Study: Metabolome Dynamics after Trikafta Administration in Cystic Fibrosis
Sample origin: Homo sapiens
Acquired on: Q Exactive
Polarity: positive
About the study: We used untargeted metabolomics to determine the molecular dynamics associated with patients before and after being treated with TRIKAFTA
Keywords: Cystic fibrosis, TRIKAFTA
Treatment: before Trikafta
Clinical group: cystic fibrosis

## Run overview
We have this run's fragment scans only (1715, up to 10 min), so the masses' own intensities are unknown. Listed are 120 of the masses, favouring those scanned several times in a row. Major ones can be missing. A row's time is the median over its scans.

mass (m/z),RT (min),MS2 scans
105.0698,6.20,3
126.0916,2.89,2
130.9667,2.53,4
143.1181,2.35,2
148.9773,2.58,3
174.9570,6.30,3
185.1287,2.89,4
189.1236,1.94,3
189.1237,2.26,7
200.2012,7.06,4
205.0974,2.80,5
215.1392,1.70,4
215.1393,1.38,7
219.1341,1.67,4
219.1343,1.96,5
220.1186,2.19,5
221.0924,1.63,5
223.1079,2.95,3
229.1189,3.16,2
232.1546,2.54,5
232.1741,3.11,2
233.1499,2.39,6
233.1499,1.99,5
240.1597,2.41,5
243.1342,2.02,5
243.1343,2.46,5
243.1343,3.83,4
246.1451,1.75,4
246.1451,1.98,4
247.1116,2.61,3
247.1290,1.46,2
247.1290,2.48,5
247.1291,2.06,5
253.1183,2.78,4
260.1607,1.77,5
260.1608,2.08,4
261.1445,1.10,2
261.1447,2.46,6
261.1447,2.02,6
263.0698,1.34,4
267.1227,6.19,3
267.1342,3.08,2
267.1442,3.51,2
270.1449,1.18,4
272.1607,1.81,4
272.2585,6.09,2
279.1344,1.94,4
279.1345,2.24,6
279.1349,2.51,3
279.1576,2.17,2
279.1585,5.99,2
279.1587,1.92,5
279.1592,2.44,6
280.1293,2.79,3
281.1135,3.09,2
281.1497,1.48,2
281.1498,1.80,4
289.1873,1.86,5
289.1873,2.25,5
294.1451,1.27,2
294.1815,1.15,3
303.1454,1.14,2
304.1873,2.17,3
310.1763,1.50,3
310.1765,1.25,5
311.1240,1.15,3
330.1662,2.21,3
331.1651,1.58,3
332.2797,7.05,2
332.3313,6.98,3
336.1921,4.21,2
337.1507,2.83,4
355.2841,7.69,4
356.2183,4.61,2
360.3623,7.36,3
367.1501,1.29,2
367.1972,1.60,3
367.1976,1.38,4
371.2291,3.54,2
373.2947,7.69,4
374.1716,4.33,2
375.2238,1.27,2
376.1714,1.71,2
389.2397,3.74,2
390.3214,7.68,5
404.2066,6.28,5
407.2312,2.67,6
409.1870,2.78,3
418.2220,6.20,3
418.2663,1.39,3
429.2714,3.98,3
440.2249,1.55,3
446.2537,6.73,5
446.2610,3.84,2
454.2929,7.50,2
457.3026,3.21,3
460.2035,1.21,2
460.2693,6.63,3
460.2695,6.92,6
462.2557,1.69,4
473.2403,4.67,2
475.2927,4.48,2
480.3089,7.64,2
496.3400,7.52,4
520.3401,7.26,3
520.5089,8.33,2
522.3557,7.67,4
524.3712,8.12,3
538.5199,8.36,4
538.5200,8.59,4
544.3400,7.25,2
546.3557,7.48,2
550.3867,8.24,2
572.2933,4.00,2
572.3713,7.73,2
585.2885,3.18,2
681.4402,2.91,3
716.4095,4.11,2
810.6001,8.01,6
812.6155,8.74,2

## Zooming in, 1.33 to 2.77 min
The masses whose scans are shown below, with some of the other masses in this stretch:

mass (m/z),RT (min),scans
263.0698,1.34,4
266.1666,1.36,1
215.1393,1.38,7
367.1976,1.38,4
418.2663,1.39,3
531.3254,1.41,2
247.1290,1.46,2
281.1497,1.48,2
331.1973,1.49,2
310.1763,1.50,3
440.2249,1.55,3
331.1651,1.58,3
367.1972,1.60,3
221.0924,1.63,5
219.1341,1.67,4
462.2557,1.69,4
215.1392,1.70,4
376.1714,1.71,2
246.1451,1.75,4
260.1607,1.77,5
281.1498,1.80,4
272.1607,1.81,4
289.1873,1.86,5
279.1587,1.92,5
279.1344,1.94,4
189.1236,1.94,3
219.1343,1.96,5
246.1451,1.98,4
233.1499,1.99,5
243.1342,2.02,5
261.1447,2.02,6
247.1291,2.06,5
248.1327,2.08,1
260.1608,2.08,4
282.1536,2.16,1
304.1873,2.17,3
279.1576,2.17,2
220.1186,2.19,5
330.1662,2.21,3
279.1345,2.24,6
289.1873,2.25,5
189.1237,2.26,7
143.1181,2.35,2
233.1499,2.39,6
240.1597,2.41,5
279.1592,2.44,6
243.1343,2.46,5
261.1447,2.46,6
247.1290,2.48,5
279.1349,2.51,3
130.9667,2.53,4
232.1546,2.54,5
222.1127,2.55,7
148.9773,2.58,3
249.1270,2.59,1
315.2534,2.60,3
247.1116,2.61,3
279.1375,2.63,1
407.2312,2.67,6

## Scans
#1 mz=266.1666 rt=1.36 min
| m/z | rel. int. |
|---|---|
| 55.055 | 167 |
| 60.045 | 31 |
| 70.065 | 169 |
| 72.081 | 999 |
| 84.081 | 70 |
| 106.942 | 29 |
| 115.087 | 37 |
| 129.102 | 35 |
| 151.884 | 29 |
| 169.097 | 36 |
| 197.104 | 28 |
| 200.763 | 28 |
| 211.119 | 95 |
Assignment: Fragments with one fitting formula: 84.081 C5H10N+, 72.081 C4H10N+, 70.065 C4H8N+, 55.055 C4H7+. Possible markers: 70.065 (proline immonium). Ranked ion formulas (unconfirmed): C16H25ClN+, score 0.10. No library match.

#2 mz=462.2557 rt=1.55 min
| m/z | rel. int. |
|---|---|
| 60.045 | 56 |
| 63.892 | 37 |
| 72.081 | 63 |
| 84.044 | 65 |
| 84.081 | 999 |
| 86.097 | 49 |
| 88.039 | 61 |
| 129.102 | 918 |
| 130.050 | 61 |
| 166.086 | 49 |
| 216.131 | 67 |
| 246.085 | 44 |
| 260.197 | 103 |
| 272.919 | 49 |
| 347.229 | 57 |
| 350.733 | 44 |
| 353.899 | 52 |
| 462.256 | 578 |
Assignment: C19H36N5O8+; most likely C19H35N5O8 as [M+H]+. No structure assigned. Class: Polypeptides.
Structure candidates for C19H35N5O8 [M+H]+, most likely first: CC(C)CC(NC(=O)C(CCCCN)NC(=O)C(CO)NC(=O)C(N)CC(=O)O)C(=O)O (in silico) 0.14 | CCC(C)C(NC(=O)C(CCCCN)NC(=O)C(CO)NC(=O)C(N)CC(=O)O)C(=O)O (in silico) 0.07 | not listed 0.79
Peaks: 462.256 C19H36N5O8+ (precursor) | 347.229 C15H31N4O5+ | 260.197 C12H26N3O3+ | 166.086 C9H12NO2+ | 130.050 C5H8NO3+ | 129.102 C6H13N2O+ | 88.039 C3H6NO2+ | 86.097 C5H12N+ | 84.081 C5H10N+ | 84.044 C4H6NO+ | 72.081 C4H10N+ | 60.045 C2H6NO+

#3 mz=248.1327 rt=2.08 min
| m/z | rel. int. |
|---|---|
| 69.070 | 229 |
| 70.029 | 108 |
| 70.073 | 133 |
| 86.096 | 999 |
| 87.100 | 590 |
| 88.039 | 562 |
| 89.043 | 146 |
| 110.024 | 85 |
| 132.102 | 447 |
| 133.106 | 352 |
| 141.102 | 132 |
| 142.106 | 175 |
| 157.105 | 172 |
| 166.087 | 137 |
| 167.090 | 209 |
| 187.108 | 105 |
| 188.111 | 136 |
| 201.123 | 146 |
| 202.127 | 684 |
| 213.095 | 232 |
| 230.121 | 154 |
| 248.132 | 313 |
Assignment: Composition C10H19N2O5+; not identified further. What was isolated is the M+1 isotope of that ion.

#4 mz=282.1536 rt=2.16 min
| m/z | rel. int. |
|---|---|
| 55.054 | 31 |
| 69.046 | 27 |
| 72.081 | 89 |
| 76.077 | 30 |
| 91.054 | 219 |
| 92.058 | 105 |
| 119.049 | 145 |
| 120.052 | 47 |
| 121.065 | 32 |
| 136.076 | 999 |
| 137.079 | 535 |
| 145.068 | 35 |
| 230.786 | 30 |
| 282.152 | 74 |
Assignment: Likely Tyrosyl-Valine, CC(C)C(NC(=O)C(N)Cc1ccc(O)cc1)C(=O)O or a close isomer (C14H20N2O4, [M+H]+). What was isolated is the M+1 isotope of that ion.

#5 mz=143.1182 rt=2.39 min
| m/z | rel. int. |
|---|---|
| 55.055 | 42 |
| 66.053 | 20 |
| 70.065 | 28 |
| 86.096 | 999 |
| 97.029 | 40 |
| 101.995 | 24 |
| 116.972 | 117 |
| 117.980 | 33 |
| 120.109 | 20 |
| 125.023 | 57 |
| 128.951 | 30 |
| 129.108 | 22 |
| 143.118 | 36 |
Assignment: C7H15N2O+; most likely C7H14N2O as [M+H]+. No structure assigned.
Peaks: 143.118 C7H15N2O+ (precursor) | 86.096 C5H12N+ (loss of C2H3NO) | 55.055 C4H7+ (loss of C3H8N2O)

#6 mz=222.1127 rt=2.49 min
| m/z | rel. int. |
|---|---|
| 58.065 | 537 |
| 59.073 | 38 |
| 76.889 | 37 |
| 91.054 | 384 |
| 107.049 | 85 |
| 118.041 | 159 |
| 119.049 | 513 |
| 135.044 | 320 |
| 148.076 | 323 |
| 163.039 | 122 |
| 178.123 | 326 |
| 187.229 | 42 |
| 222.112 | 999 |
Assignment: Composition C12H16NO3+; not identified further.
Peaks: 222.112 C12H16NO3+ (precursor) | 178.123 C11H16NO+ (loss of CO2) | 163.039 C9H7O3+ (loss of C3H9N) | 148.076 C9H10NO+ (loss of C3H6O2) | 135.044 C8H7O2+ (loss of C4H9NO) | 119.049 C8H7O+ | 118.041 C8H6O+• | 107.049 C7H7O+ | 91.054 C7H7+ | 58.065 C3H8N+

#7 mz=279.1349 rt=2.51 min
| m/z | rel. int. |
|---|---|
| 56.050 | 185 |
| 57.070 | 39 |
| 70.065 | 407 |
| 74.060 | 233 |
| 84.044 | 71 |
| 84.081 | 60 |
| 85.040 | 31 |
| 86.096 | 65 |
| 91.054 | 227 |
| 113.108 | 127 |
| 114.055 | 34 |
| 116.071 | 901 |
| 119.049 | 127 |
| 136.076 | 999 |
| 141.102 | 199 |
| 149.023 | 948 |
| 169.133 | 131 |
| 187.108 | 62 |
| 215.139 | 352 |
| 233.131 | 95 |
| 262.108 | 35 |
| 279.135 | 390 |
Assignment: [M+H]+ of C14H18N2O4. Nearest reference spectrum tyrosyl-proline, NC(Cc1ccc(O)cc1)C(=O)N1CCCC1C(=O)O; the fit is partial, so an isomer is as likely.
Peaks: 279.135 C14H19N2O4+ (precursor) | 262.108 C14H16NO4+ (loss of NH3) | 149.023 C8H5O3+ | 136.076 C8H10NO+ | 119.049 C8H7O+ | 116.071 C5H10NO2+ | 114.055 C5H8NO2+ | 91.054 C7H7+ | 86.096 C5H12N+ | 70.065 C4H8N+

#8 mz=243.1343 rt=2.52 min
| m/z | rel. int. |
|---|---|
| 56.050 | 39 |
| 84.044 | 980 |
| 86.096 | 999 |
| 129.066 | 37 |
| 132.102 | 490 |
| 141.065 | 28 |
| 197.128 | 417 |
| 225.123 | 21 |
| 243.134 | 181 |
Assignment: Composition C11H19N2O4+; not identified further.
Peaks: 243.134 C11H19N2O4+ (precursor) | 197.128 C10H17N2O2+ (loss of CH2O2) | 132.102 C6H14NO2+ | 86.096 C5H12N+ | 84.044 C4H6NO+

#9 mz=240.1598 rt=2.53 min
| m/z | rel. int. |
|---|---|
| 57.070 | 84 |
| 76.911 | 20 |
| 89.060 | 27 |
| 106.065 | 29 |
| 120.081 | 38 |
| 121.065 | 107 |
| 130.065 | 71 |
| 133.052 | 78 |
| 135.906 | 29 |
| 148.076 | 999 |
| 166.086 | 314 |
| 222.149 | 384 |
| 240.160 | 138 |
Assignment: C13H21NO3, seen as [M+H]+. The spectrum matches Salbutamol, CC(C)(C)NCC(O)c1ccc(O)c(CO)c1 (MSI level 2).
Peaks: 240.160 C13H22NO3+ (precursor) | 222.149 C13H20NO2+ (loss of H2O) | 166.086 C9H12NO2+ (loss of C4H10O) | 130.065 C9H8N+ | 121.065 C8H9O+ | 57.070 C4H9+ (piece *C(C)(C)C)

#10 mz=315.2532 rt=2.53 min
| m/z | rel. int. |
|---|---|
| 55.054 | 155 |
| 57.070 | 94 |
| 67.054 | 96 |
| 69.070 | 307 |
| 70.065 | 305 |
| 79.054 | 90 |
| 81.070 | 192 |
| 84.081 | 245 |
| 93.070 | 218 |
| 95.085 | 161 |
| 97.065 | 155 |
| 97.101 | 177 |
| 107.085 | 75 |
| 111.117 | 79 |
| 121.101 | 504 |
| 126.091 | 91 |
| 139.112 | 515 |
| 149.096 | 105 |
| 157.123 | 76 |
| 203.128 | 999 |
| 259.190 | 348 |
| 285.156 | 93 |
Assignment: [M+H]+, C18H34O4, CCCCOC(=O)CCCCCCCCC(=O)OCCCC, Dibutyl sebacate [level 2].
Peaks: 259.190 C14H27O4+ (piece *OC(=O)CCCCCCCCC(=O)OCCCC) | 203.128 C10H19O4+ | 157.123 C9H17O2+ (piece *CCCCC(=O)OCCCC) | 149.096 C10H13O+ | 139.112 C9H15O+ | 121.101 C9H13+ | 111.117 C8H15+ | 107.085 C8H11+ | 97.101 C7H13+ | 97.065 C6H9O+ | 95.085 C7H11+ | 93.070 C7H9+ | 81.070 C6H9+ | 79.054 C6H7+ | 69.070 C5H9+ | 67.054 C5H7+ | 57.070 C4H9+ (piece *CCCC) | 55.054 C4H7+

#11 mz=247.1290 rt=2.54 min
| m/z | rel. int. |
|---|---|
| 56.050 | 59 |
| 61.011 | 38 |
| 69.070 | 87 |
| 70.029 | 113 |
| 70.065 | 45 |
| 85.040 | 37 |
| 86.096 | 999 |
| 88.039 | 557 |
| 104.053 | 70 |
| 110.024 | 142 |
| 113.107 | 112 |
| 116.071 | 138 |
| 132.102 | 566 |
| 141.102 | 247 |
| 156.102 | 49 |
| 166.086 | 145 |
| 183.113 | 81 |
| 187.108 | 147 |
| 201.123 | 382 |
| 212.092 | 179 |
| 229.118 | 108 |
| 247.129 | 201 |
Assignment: aspartylleucine, C10H18N2O5, [M+H]+, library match (level 2). SMILES N(C(=O)C(N)CC(=O)O)C(CC(C)C)C(=O)O No standard was run, so an isomer is possible.
Peaks: 247.129 C10H19N2O5+ (precursor) | 229.118 C10H17N2O4+ (loss of H2O) | 212.092 C10H14NO4+ (loss of H2O + NH3) | 201.123 C9H17N2O3+ (loss of CH2O2) | 187.108 C8H15N2O3+ (loss of C2H4O2) | 183.113 C9H15N2O2+ (loss of CH2O2 + H2O) | 166.086 C9H12NO2+ | 156.102 C8H14NO2+ (loss of C2H5NO3) | 141.102 C7H13N2O+ | 132.102 C6H14NO2+ | 116.071 C5H10NO2+ | 113.107 C6H13N2+ | 110.024 C5H4NO2+ | 88.039 C3H6NO2+ | 86.096 C5H12N+ | 85.040 C3H5N2O+ | 70.065 C4H8N+ | 70.029 C3H4NO+ | 69.070 C5H9+ | 56.050 C3H6N+

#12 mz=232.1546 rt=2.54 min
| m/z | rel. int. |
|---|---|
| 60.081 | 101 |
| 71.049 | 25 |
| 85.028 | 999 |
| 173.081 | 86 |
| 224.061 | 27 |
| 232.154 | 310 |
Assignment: acylcarnitine; CAR 4:0; C11H21NO4; [M+H]+.
Peaks: 232.154 C11H22NO4+ (precursor) | 173.081 C8H13O4+ (loss of C3H9N) | 85.028 C4H5O2+ | 60.081 C3H10N+

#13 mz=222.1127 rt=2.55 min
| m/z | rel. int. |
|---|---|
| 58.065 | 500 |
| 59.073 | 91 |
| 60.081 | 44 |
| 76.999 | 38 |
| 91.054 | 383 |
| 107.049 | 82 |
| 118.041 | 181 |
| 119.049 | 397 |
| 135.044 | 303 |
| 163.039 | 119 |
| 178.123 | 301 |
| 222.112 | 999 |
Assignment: Composition C12H16NO3+; not identified further.
Peaks: 222.112 C12H16NO3+ (precursor) | 178.123 C11H16NO+ (loss of CO2) | 163.039 C9H7O3+ (loss of C3H9N) | 135.044 C8H7O2+ (loss of C4H9NO) | 119.049 C8H7O+ | 118.041 C8H6O+• | 107.049 C7H7O+ | 91.054 C7H7+ | 60.081 C3H10N+ | 58.065 C3H8N+

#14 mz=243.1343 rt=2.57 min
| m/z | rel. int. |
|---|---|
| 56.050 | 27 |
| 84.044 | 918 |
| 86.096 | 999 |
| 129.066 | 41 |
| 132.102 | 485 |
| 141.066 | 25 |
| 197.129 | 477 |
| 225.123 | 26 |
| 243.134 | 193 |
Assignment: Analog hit: Pyroglutamylvaline | CC(C)C(NC(=O)C1CCC(=O)N1)C(=O)O | [M+H]+ | delta +14.0157 | +CH2. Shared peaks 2, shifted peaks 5. Formula C11H18N2O4, [M+H]+. Likely change: one more CH2 (methylated form or homolog). The link is tentative.
Peaks: 243.134 C11H19N2O4+ (precursor) | 225.123 C11H17N2O3+ (loss of H2O) | 197.129 C10H17N2O2+ (loss of CH2O2) | 132.102 C6H14NO2+ | 129.066 C5H9N2O2+ | 86.096 C5H12N+ | 84.044 C4H6NO+ | 56.050 C3H6N+

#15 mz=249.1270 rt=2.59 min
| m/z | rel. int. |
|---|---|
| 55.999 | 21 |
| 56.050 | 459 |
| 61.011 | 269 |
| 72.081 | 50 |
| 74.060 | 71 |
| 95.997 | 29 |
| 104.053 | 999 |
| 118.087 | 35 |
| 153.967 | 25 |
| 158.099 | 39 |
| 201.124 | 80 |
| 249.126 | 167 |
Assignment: Level 2: met-val | C10H20N2O3S | [M+H]+ | CSCCC(N)C(=O)NC(C(=O)O)C(C)C.
Peaks: 249.126 C10H21N2O3S+ (precursor) | 201.124 C9H17N2O3+ (loss of CH4S) | 158.099 C8H16NS+ (loss of C2H5NO3) | 118.087 C5H12NO2+ (piece *NC(C(=O)O)C(C)C) | 104.053 C4H10NS+ (piece *C(N)CCSC) | 74.060 C3H8NO+ | 72.081 C4H10N+ valine immonium | 61.011 C2H5S+ | 56.050 C3H6N+

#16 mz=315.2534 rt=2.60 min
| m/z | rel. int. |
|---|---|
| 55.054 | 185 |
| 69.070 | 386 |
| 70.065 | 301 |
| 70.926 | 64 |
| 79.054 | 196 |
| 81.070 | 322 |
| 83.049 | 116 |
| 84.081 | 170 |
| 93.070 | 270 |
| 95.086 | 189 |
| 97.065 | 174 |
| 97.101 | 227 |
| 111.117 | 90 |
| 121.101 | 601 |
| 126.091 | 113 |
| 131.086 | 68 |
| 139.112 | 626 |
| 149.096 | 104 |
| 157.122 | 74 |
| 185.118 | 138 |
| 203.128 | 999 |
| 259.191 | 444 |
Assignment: Putatively Dibutyl sebacate (C18H34O4, [M+H]+): C(CCC)OC(=O)CCCCCCCCC(=O)OCCCC.
Peaks: 259.191 C14H27O4+ (piece *OC(=O)CCCCCCCCC(=O)OCCCC) | 203.128 C10H19O4+ | 185.118 C10H17O3+ | 157.122 C9H17O2+ (piece *CCCCC(=O)OCCCC) | 149.096 C10H13O+ | 139.112 C9H15O+ | 131.086 C10H11+ | 121.101 C9H13+ | 111.117 C8H15+ | 97.101 C7H13+ | 97.065 C6H9O+ | 95.086 C7H11+ | 93.070 C7H9+ | 83.049 C5H7O+ | 81.070 C6H9+ | 79.054 C6H7+ | 69.070 C5H9+ | 55.054 C4H7+

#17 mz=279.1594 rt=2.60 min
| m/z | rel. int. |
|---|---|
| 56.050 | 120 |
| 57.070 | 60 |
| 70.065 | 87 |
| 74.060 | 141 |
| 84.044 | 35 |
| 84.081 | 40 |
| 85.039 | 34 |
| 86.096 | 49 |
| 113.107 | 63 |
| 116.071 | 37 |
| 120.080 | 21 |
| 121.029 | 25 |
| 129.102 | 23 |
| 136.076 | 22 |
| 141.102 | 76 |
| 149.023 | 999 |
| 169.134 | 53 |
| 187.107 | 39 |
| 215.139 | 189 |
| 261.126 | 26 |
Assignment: C16H23O4+; most likely C16H22O4 as [M+H]+. No structure assigned. Class: Benzene and substituted derivatives.
Structure candidates for C16H22O4 [M+H]+, most likely first: Dibutyl phthalate, CCCCOC(=O)c1ccccc1C(=O)OCCCC 0.29 | Diisobutyl phthalate, CC(C)COC(=O)c1ccccc1C(=O)OCC(C)C 0.10 | not listed 0.61
Peaks: 149.023 C8H5O3+ | 57.070 C4H9+

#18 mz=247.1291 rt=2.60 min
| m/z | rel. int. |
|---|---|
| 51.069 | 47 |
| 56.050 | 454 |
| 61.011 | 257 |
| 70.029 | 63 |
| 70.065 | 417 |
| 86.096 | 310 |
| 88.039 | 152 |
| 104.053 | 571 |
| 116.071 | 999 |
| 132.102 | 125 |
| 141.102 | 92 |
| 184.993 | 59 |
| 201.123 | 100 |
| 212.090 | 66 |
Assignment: C10H19N2O5+; most likely C10H18N2O5 as [M+H]+. No structure assigned.
Structure candidates for C10H18N2O5 [M+H]+, most likely first: aspartylleucine, CC(C)CC(NC(=O)C(N)CC(=O)O)C(=O)O 0.16 | Asp-Ile, CCC(C)C(NC(=O)C(N)CC(=O)O)C(=O)O 0.16 | not listed 0.68
Peaks: 201.123 C9H17N2O3+ (loss of CH2O2) | 141.102 C7H13N2O+ | 132.102 C6H14NO2+ | 116.071 C5H10NO2+ | 88.039 C3H6NO2+ | 86.096 C5H12N+ | 70.065 C4H8N+ | 70.029 C3H4NO+ | 56.050 C3H6N+

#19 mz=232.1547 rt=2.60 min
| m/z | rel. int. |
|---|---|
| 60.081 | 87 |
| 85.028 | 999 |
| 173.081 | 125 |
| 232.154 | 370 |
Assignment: Composition C11H22NO4+; not identified further.
Peaks: 232.154 C11H22NO4+ (precursor) | 173.081 C8H13O4+ (loss of C3H9N) | 85.028 C4H5O2+ | 60.081 C3H10N+

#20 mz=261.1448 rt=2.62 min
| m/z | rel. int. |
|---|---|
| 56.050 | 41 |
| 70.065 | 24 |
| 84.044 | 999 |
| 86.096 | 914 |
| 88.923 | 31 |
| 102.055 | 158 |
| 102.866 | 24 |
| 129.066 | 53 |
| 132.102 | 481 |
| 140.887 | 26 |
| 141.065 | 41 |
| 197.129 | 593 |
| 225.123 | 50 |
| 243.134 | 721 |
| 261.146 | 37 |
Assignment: C11H21N2O5+; most likely C11H20N2O5 as [M+H]+. No structure assigned. Class: Carboxylic acids and derivatives.
Structure candidates for C11H20N2O5 [M+H]+, most likely first: glutamylisoleucine, CCC(C)C(NC(=O)C(N)CCC(=O)O)C(=O)O 0.43 | Glu-Leu, CC(C)CC(NC(=O)C(N)CCC(=O)O)C(=O)O 0.03 | gamma-Glu-Ile, CCC(C)C(NC(=O)CCC(N)C(=O)O)C(=O)O 0.03 | not listed 0.51
Peaks: 261.146 C11H21N2O5+ (precursor) | 243.134 C11H19N2O4+ (loss of H2O) | 225.123 C11H17N2O3+ (loss of 2 H2O) | 197.129 C10H17N2O2+ (loss of CH2O2 + H2O) | 141.065 C6H9N2O2+ | 132.102 C6H14NO2+ | 129.066 C5H9N2O2+ | 102.055 C4H8NO2+ | 86.096 C5H12N+ | 84.044 C4H6NO+ | 56.050 C3H6N+

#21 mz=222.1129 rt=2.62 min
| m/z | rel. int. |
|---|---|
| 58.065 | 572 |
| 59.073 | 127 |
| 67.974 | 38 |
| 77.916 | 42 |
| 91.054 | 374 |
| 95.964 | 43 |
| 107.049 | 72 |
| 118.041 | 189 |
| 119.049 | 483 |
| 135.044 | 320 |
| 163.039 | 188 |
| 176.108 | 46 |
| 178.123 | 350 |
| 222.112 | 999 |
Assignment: Composition C12H16NO3+; not identified further.
Peaks: 222.112 C12H16NO3+ (precursor) | 178.123 C11H16NO+ (loss of CO2) | 176.108 C11H14NO+ (loss of CH2O2) | 163.039 C9H7O3+ (loss of C3H9N) | 135.044 C8H7O2+ (loss of C4H9NO) | 119.049 C8H7O+ | 118.041 C8H6O+• | 107.049 C7H7O+ | 91.054 C7H7+ | 58.065 C3H8N+

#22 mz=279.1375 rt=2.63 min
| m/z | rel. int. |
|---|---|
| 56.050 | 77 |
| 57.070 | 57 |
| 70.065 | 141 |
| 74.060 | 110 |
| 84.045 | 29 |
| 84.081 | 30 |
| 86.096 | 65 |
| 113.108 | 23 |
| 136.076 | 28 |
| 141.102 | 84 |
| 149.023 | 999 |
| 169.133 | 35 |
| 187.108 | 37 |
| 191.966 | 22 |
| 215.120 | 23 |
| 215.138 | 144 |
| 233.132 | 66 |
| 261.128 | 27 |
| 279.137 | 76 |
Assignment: C11H23N2O4S+; most likely C11H22N2O4S as [M+H]+. No structure assigned.
Structure candidates for C11H22N2O4S [M+H]+, most likely first: CCC(C)C(NC(=O)C(N)CCS(C)=O)C(=O)O (in silico) 0.06 | CC(C)CC(NC(=O)C(N)CCS(C)=O)C(=O)O (in silico) 0.05 | Ile-Met(O), CCC(C)C(N)C(=O)NC(CC[S+](C)[O-])C(=O)O 0.03 | not listed 0.86
Peaks: 279.137 C11H23N2O4S+ (precursor) | 233.132 C10H21N2O2S+ (loss of CH2O2) | 149.023 C8H5O3+ | 141.102 C7H13N2O+ | 86.096 C5H12N+ | 74.060 C3H8NO+ | 70.065 C4H8N+ | 57.070 C4H9+ | 56.050 C3H6N+

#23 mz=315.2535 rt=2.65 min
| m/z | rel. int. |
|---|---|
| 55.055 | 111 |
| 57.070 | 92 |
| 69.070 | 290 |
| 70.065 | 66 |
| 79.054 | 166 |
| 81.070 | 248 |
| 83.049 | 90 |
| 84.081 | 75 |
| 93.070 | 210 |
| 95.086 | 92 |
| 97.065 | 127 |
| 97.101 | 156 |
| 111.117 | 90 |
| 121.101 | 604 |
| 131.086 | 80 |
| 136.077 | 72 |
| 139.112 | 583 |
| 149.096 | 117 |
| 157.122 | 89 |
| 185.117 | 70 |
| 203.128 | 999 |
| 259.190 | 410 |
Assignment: [M+H]+, C18H34O4, CCCCOC(=O)CCCCCCCCC(=O)OCCCC, Dibutyl sebacate [level 2].
Peaks: 259.190 C14H27O4+ (piece *OC(=O)CCCCCCCCC(=O)OCCCC) | 203.128 C10H19O4+ | 185.117 C10H17O3+ | 157.122 C9H17O2+ (piece *CCCCC(=O)OCCCC) | 149.096 C10H13O+ | 139.112 C9H15O+ | 131.086 C10H11+ | 121.101 C9H13+ | 111.117 C8H15+ | 97.101 C7H13+ | 97.065 C6H9O+ | 95.086 C7H11+ | 93.070 C7H9+ | 83.049 C5H7O+ | 81.070 C6H9+ | 79.054 C6H7+ | 69.070 C5H9+ | 57.070 C4H9+ (piece *CCCC) | 55.055 C4H7+

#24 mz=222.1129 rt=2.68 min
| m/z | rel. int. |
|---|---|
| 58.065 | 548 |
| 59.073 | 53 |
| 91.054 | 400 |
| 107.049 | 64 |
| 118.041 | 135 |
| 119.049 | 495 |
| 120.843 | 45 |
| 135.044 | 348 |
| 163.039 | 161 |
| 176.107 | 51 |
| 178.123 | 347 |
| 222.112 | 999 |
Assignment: Composition C12H16NO3+; not identified further.
Peaks: 222.112 C12H16NO3+ (precursor) | 178.123 C11H16NO+ (loss of CO2) | 176.107 C11H14NO+ (loss of CH2O2) | 163.039 C9H7O3+ (loss of C3H9N) | 135.044 C8H7O2+ (loss of C4H9NO) | 119.049 C8H7O+ | 118.041 C8H6O+• | 107.049 C7H7O+ | 91.054 C7H7+ | 58.065 C3H8N+

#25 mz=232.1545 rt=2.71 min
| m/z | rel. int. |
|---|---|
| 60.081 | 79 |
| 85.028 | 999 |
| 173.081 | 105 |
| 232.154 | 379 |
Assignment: C11H22NO4, seen as [M]+: CAR 4:0.
Peaks: 232.154 C11H22NO4+ (precursor) | 173.081 C8H13O4+ (loss of C3H9N) | 85.028 C4H5O2+ | 60.081 C3H10N+

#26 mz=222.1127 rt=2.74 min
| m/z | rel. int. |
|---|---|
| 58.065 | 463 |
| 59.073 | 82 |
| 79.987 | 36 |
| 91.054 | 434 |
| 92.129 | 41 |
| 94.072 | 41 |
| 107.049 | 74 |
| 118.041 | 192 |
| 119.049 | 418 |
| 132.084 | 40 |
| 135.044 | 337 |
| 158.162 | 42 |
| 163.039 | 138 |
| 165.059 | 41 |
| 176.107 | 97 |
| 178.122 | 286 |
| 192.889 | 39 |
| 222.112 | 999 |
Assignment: Composition C12H16NO3+; not identified further.
Peaks: 222.112 C12H16NO3+ (precursor) | 178.122 C11H16NO+ (loss of CO2) | 176.107 C11H14NO+ (loss of CH2O2) | 163.039 C9H7O3+ (loss of C3H9N) | 135.044 C8H7O2+ (loss of C4H9NO) | 119.049 C8H7O+ | 118.041 C8H6O+• | 107.049 C7H7O+ | 91.054 C7H7+ | 58.065 C3H8N+

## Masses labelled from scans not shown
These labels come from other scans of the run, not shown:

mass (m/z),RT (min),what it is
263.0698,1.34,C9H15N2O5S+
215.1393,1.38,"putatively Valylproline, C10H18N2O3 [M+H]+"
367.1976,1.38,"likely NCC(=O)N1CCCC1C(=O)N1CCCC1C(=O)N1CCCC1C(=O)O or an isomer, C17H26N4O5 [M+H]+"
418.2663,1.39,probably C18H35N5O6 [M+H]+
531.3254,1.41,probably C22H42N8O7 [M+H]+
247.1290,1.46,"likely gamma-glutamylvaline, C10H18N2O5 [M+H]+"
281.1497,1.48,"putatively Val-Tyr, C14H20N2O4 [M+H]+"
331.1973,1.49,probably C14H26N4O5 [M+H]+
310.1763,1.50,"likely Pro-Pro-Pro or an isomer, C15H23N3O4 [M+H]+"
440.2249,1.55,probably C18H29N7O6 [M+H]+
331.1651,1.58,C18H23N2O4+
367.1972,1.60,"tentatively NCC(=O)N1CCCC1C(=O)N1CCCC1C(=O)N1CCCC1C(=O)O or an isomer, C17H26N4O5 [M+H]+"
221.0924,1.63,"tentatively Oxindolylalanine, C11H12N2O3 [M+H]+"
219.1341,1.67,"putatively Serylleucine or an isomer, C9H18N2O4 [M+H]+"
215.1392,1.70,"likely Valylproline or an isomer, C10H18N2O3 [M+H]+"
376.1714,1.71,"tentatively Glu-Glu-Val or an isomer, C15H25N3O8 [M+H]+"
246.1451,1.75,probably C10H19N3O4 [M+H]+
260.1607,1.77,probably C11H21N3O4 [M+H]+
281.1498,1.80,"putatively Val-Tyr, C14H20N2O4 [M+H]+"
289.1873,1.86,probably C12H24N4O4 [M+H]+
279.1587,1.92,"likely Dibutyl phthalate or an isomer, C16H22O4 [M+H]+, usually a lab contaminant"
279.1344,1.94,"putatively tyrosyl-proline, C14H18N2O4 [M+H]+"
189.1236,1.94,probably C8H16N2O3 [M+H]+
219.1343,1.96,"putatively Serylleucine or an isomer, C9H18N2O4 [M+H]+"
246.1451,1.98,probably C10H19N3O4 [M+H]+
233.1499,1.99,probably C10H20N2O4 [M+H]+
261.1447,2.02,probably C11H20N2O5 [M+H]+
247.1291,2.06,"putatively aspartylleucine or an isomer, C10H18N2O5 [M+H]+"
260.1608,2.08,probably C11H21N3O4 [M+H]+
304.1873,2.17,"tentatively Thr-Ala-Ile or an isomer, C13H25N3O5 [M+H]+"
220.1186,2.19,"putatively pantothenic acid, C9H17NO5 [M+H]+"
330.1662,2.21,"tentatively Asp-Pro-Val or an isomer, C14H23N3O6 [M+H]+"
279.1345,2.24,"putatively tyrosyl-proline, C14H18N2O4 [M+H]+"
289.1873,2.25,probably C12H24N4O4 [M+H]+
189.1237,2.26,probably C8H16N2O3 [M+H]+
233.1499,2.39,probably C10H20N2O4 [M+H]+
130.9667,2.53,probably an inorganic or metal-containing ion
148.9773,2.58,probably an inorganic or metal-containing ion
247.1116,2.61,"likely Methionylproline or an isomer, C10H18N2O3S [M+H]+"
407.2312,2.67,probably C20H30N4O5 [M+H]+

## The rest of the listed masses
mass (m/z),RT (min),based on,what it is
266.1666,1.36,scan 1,no label
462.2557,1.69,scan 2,probably C19H35N5O8 [M+H]+
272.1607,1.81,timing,probably [M+H-NH3]+ of the molecule that gives 289.1873 (C12H24N4O4)
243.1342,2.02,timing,probably [M+H-NH3]+ of the molecule that gives 260.1608 (C11H21N3O4)
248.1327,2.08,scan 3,perhaps an isotope peak of C10H19N2O5+
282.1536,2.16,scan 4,perhaps an isotope peak of C14H21N2O4+
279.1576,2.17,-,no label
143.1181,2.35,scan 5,probably C7H14N2O [M+H]+
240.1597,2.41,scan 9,"putatively Salbutamol, C13H21NO3 [M+H]+"
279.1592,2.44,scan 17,probably C16H22O4 [M+H]+
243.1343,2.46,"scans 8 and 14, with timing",probably [M+H-H2O]+ of the molecule that gives 261.1447 (C11H20N2O5)
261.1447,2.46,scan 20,probably C11H20N2O5 [M+H]+
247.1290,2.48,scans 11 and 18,"putatively aspartylleucine or an isomer, C10H18N2O5 [M+H]+"
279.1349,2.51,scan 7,"tentatively tyrosyl-proline or an isomer, C14H18N2O4 [M+H]+"
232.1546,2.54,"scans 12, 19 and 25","CAR 4:0, C11H21NO4 [M+H]+"
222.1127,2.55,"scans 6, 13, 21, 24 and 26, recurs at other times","C12H16NO3+ (perhaps background, or a peak's tail)"
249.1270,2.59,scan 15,"putatively met-val, C10H20N2O3S [M+H]+"
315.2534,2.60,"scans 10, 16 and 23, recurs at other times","putatively Dibutyl sebacate, C18H34O4 [M+H]+, usually a lab contaminant (perhaps background, or a peak's tail)"
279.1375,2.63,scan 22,probably C11H22N2O4S [M+H]+

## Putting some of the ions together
- At 1.86 min, 2 masses probably come from one molecule, C12H24N4O4: 289.1873 [M+H]+ and 272.1607 [M+H-NH3]+.
- At 2.08 min, 2 masses probably come from one molecule, C11H21N3O4: 260.1608 [M+H]+ and 243.1342 [M+H-NH3]+.
- At 2.46 min, 2 masses probably come from one molecule, C11H20N2O5: 261.1447 [M+H]+ and 243.1343 [M+H-H2O]+.